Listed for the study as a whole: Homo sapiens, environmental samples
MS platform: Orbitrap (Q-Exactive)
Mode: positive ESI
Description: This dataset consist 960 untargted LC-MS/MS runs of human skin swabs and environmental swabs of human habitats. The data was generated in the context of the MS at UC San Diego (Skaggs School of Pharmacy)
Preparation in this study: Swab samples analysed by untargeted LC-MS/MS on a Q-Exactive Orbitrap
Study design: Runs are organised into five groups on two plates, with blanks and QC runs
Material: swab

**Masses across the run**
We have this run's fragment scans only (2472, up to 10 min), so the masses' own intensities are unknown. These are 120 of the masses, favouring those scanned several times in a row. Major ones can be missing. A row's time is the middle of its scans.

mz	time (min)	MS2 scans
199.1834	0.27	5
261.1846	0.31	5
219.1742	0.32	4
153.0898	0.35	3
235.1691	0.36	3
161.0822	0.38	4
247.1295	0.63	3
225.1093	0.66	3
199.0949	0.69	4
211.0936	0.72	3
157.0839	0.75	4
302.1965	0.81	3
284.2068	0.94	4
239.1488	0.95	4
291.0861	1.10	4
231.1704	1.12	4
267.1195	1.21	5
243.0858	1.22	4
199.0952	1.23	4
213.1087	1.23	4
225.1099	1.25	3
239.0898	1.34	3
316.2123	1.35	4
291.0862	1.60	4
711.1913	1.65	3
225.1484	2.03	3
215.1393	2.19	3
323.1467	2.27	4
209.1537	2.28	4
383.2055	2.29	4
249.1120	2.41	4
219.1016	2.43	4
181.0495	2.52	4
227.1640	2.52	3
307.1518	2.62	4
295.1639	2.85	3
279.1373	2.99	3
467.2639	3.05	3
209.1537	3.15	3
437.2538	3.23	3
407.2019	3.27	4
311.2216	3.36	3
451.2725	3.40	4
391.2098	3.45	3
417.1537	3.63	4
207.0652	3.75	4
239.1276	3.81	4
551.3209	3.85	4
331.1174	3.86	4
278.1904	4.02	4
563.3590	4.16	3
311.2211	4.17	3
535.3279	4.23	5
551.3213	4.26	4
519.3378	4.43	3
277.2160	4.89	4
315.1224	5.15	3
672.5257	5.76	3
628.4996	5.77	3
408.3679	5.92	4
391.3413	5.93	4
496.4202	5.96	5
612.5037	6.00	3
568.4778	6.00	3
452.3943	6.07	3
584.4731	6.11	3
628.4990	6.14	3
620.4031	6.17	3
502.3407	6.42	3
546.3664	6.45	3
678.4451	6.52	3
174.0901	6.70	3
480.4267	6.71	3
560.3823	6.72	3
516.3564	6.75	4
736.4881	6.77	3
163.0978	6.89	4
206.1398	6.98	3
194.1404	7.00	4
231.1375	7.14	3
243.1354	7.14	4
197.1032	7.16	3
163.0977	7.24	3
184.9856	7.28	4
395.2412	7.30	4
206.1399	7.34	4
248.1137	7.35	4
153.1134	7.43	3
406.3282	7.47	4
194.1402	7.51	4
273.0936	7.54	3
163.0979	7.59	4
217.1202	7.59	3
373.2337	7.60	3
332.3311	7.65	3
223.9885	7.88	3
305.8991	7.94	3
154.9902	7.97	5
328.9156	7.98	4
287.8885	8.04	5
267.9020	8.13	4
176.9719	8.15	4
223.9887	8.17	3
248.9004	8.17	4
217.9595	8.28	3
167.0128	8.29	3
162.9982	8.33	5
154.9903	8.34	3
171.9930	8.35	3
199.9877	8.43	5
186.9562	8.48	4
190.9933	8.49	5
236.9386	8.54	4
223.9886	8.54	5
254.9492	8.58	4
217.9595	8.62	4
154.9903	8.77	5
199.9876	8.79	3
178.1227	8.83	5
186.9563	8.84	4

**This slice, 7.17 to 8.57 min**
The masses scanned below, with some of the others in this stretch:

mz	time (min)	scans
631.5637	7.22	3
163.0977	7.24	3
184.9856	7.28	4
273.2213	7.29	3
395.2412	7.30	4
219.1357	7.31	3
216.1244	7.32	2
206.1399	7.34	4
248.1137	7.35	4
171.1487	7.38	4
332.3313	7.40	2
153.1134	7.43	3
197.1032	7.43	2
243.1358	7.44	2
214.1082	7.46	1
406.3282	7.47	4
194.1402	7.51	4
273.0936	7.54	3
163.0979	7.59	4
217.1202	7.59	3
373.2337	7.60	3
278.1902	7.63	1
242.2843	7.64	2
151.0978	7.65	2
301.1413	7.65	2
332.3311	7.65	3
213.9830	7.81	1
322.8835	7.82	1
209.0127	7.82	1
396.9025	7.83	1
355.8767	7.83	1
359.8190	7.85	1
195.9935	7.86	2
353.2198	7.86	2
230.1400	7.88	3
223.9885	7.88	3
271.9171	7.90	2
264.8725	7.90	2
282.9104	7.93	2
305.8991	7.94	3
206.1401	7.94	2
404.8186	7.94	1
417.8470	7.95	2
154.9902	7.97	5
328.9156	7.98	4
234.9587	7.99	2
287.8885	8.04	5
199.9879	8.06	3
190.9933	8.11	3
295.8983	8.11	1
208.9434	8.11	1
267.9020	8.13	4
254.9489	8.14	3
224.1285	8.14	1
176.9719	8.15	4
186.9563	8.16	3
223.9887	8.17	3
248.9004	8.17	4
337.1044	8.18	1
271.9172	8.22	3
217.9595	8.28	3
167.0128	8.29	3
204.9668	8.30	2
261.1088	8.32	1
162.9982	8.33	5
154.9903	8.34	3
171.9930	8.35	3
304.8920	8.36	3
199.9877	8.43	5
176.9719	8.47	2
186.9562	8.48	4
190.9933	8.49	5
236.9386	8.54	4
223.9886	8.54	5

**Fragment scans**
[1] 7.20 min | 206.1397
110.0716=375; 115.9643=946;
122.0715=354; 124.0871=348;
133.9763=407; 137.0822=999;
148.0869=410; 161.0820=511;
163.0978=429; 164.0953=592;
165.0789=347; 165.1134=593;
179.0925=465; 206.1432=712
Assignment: Mass differences fit C2H7N to 161.0820. Low-mass fragments fit 148.0869 C8H10N3+. No confident formula. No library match.

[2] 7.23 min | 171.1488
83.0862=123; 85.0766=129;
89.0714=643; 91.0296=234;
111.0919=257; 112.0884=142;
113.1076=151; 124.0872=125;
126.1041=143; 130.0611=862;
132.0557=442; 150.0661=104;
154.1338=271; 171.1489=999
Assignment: Tentative composition C9H19N2O+. A better scan would help confirm this.

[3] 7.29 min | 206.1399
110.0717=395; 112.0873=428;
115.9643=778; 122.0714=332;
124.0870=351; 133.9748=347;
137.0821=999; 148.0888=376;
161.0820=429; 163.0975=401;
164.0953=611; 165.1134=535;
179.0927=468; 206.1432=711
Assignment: Mass differences fit C2H7N to 161.0820. No confident formula. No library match.

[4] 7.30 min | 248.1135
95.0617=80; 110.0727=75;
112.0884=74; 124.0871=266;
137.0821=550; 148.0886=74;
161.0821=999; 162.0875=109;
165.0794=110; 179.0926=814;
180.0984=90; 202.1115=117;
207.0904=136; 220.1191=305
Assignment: Mass differences fit CO to 220.1191. Peaks explained: 179.0926 C8H11N4O+, 161.0821 C8H9N4+. Tentative composition C11H14N5O2+.

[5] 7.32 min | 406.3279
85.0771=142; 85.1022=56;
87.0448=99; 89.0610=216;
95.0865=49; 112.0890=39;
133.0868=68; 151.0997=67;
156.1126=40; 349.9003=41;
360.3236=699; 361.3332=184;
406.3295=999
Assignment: Mass differences fit CH2O2 to 360.3236. Likely formula C23H45NO3 ([M+Na]+, ion C23H45NNaO3+). A better scan would help confirm this.
Ranked candidates for C23H45NO3 [M+Na]+: Serinolamide A, CCCCCCCCCCCCCC=CCCC(=O)N(C)C(CO)COC 11%; 11-(dodecanoylamino)undecanoic acid, CCCCCCCCCCCC(=O)NCCCCCCCCCCC(=O)O 3%; something else 86%

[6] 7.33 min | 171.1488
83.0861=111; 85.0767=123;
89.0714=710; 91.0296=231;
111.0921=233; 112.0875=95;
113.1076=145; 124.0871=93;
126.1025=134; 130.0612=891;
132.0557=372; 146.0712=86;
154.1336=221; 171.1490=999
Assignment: Tentative composition C9H19N2O+. A better scan would help confirm this.

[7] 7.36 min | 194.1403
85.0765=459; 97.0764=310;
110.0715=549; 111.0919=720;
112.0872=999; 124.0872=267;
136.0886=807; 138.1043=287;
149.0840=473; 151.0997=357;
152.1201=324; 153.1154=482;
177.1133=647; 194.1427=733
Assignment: Mass differences fit NH3 to 177.1133. Low-mass fragments fit 111.0919 C6H11N2+, 97.0764 C5H9N2+, 85.0765 C4H9N2+. No confident formula. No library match.

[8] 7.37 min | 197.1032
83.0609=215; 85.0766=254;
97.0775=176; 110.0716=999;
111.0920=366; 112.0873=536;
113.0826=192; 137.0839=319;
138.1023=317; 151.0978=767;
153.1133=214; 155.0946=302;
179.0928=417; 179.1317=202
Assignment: Mass differences fit H2O to 179.0928, CO2 to 153.1133, CH2O2 to 151.0978. Fragments: 151.0978 C7H11N4+, 110.0716 C5H8N3+. Likely formula C8H12N4O2 ([M+H]+, ion C8H13N4O2+).
Ranked candidates for C8H12N4O2 [M+H]+: 2-acetamido-3-(1H-imidazol-5-yl)propanamide, CC(=O)NC(Cc1cnc[nH]1)C(N)=O 9%; N-acetyl-2-amino-3-(1H-imidazol-5-yl)propanamide, CC(=O)NC(=O)C(N)Cc1cnc[nH]1 6%; CC(=N)NC(Cc1cnc[nH]1)C(=O)O (in silico) 3%; something else 82%

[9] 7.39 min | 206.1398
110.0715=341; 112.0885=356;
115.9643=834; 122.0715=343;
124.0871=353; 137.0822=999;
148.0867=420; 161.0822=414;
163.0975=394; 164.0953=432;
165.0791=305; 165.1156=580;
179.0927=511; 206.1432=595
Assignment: Mass differences fit C2H7N to 161.0822. Low-mass fragments fit 148.0867 C8H10N3+. No confident formula. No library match.

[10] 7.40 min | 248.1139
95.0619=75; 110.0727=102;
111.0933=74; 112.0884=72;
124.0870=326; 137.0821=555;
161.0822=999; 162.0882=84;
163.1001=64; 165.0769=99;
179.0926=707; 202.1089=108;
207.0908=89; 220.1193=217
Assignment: Mass differences fit CO to 220.1193, CH2O2 to 202.1089. Tentative composition C11H14N5O2+.

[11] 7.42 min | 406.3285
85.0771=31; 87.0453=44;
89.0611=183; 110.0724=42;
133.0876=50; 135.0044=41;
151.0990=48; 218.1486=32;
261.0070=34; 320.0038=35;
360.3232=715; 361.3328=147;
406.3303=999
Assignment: Mass differences fit CH2O2 to 360.3232. Likely formula C23H45NO3 ([M+Na]+, ion C23H45NNaO3+). A better scan would help confirm this.
Ranked candidates for C23H45NO3 [M+Na]+: Serinolamide A, CCCCCCCCCCCCCC=CCCC(=O)N(C)C(CO)COC 26%; 11-(dodecanoylamino)undecanoic acid, CCCCCCCCCCCC(=O)NCCCCCCCCCCC(=O)O 3%; something else 71%

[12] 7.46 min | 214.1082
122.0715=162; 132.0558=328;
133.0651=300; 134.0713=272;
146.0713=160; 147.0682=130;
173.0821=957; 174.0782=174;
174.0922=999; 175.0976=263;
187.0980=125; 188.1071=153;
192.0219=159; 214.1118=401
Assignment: Mass differences fit HCN to 187.0980. Tentative composition C11H12N5+. The call may need more than this one scan.

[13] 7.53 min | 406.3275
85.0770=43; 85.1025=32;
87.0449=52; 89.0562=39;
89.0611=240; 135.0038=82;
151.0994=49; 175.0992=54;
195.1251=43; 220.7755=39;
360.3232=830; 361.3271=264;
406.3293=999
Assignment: Mass differences fit CH2O2 to 360.3232. Tentative composition C23H45NNaO3+. A better scan would help confirm this.
Ranked candidates for C23H45NO3 [M+Na]+: 11-(dodecanoylamino)undecanoic acid, CCCCCCCCCCCC(=O)NCCCCCCCCCCC(=O)O 7%; methyl 4-(octadecylamino)-4-oxobutanoate, CCCCCCCCCCCCCCCCCCNC(=O)CCC(=O)OC 3%; something else 90%

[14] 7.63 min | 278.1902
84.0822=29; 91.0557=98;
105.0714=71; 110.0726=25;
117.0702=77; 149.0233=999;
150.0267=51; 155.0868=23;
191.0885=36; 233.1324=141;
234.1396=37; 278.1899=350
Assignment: Mass differences fit C2H7N to 233.1324. Ion formula C20H24N+; adduct and structure open. Some main peaks are unassigned, so the spectrum may be mixed.

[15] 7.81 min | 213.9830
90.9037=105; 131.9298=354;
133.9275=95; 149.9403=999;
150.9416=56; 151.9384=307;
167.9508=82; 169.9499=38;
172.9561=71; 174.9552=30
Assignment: Reads as inorganic or metal-containing ion.

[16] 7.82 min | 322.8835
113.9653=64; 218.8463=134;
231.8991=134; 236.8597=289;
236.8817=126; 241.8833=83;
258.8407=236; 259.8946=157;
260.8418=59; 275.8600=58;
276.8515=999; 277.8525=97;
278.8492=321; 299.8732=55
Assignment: Reads as inorganic or metal-containing ion.

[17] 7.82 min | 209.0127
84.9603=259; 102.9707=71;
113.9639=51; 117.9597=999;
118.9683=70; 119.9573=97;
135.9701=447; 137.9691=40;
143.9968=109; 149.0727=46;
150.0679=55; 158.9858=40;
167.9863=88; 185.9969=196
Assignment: Reads as inorganic or metal-containing ion.

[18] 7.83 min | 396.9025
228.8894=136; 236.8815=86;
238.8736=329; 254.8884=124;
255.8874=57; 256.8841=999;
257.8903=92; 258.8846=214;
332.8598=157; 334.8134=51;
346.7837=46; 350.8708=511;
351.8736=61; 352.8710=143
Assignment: Reads as inorganic or metal-containing ion.

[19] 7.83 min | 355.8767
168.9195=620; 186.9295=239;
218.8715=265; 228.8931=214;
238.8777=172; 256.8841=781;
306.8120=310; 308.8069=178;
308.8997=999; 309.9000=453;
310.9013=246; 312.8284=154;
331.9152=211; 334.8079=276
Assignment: Reads as inorganic or metal-containing ion.

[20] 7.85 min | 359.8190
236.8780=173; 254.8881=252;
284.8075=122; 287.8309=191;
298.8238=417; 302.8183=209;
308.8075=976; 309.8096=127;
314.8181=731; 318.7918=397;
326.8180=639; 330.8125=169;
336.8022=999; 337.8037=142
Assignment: Reads as inorganic or metal-containing ion.

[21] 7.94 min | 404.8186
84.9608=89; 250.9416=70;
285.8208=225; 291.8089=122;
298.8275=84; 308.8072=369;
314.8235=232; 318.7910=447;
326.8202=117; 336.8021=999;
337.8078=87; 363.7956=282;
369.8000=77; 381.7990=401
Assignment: Reads as inorganic or metal-containing ion.

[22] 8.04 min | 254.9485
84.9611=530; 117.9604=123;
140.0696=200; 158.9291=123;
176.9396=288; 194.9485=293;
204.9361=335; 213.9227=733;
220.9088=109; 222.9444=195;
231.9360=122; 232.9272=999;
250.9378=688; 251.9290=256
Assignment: Reads as inorganic or metal-containing ion.

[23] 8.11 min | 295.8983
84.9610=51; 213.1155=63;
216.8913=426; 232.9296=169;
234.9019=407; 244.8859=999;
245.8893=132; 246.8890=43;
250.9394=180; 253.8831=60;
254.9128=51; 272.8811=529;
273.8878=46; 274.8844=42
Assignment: Reads as inorganic or metal-containing ion.

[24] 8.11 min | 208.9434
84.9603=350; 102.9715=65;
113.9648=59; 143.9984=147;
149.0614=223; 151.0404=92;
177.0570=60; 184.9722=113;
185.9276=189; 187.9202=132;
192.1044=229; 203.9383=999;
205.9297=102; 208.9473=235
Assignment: Reads as inorganic or metal-containing ion.

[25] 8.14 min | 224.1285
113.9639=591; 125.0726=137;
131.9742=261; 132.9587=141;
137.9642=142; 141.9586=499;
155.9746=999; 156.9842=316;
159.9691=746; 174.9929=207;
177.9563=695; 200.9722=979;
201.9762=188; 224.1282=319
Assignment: Tentative composition C12H18NO3+. The call may need more than this one scan. Some main peaks are unassigned, so the spectrum may be mixed.

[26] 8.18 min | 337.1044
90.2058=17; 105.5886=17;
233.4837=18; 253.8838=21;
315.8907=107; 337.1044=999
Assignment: Ion formula C18H18NaO5+; adduct and structure open. This ion alone may not settle the call.

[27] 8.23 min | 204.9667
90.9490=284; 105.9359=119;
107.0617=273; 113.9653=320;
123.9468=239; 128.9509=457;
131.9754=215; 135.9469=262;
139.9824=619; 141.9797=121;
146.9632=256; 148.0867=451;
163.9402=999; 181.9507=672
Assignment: Reads as inorganic or metal-containing ion.

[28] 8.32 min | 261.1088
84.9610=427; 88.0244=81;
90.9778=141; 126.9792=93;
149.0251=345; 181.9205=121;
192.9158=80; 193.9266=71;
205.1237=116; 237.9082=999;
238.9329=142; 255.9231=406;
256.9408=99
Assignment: Reads as inorganic or metal-containing ion.

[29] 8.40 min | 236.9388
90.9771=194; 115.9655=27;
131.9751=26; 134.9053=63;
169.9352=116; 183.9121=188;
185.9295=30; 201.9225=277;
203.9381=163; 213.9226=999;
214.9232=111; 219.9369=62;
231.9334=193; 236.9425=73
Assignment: Reads as inorganic or metal-containing ion.

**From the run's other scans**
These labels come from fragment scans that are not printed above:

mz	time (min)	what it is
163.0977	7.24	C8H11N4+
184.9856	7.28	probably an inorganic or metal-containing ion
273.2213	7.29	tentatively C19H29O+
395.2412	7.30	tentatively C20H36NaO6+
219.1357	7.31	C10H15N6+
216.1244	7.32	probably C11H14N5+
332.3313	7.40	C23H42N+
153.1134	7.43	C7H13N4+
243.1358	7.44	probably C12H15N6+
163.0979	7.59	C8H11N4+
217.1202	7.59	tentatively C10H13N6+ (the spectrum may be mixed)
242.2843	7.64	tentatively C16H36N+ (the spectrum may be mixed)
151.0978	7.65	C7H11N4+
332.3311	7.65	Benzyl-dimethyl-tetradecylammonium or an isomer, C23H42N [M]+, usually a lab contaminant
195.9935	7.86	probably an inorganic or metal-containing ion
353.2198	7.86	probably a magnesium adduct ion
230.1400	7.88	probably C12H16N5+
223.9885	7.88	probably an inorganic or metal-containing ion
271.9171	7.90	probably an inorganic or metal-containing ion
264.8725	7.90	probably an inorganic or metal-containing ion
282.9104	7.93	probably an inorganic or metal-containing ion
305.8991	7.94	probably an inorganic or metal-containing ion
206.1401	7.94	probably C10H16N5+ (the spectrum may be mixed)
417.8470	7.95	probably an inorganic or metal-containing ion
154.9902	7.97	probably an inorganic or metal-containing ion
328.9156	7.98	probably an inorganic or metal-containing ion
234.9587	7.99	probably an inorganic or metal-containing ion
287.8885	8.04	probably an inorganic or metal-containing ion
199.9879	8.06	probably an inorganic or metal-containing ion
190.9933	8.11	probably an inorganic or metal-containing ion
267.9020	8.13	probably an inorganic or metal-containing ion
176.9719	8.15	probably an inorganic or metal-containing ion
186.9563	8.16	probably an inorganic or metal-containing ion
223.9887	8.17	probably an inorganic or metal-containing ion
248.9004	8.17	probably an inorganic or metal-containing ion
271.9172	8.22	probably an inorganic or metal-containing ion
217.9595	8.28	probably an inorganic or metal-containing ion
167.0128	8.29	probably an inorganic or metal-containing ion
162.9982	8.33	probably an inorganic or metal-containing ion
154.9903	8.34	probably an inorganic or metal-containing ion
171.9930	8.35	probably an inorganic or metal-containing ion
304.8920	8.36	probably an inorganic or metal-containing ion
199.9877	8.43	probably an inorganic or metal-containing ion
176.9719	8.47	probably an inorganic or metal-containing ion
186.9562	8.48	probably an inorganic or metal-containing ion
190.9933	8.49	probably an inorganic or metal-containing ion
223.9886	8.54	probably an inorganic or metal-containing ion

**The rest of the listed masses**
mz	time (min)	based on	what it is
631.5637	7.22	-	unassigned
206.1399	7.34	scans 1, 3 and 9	unassigned
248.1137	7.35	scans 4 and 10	tentatively C11H14N5O2+
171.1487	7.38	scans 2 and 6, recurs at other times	tentatively C9H19N2O+ (perhaps background, or a peak's tail)
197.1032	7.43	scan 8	probably C8H12N4O2 [M+H]+
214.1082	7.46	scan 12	tentatively C11H12N5+
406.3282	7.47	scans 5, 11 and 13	probably C23H45NO3 [M+Na]+
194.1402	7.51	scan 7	unassigned
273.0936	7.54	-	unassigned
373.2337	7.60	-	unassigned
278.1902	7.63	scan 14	probably C20H24N+ (the spectrum may be mixed)
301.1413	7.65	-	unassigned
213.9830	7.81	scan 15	probably an inorganic or metal-containing ion
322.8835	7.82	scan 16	probably an inorganic or metal-containing ion
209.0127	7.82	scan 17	probably an inorganic or metal-containing ion
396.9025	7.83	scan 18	probably an inorganic or metal-containing ion
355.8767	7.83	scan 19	probably an inorganic or metal-containing ion
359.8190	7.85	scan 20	probably an inorganic or metal-containing ion
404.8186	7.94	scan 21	probably an inorganic or metal-containing ion
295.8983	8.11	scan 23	probably an inorganic or metal-containing ion
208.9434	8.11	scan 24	probably an inorganic or metal-containing ion
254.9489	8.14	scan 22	probably an inorganic or metal-containing ion
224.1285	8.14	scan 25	tentatively C12H18NO3+ (the spectrum may be mixed)
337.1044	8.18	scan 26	probably C18H18NaO5+
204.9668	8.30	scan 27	probably an inorganic or metal-containing ion
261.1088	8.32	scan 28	probably an inorganic or metal-containing ion
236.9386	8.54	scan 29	probably an inorganic or metal-containing ion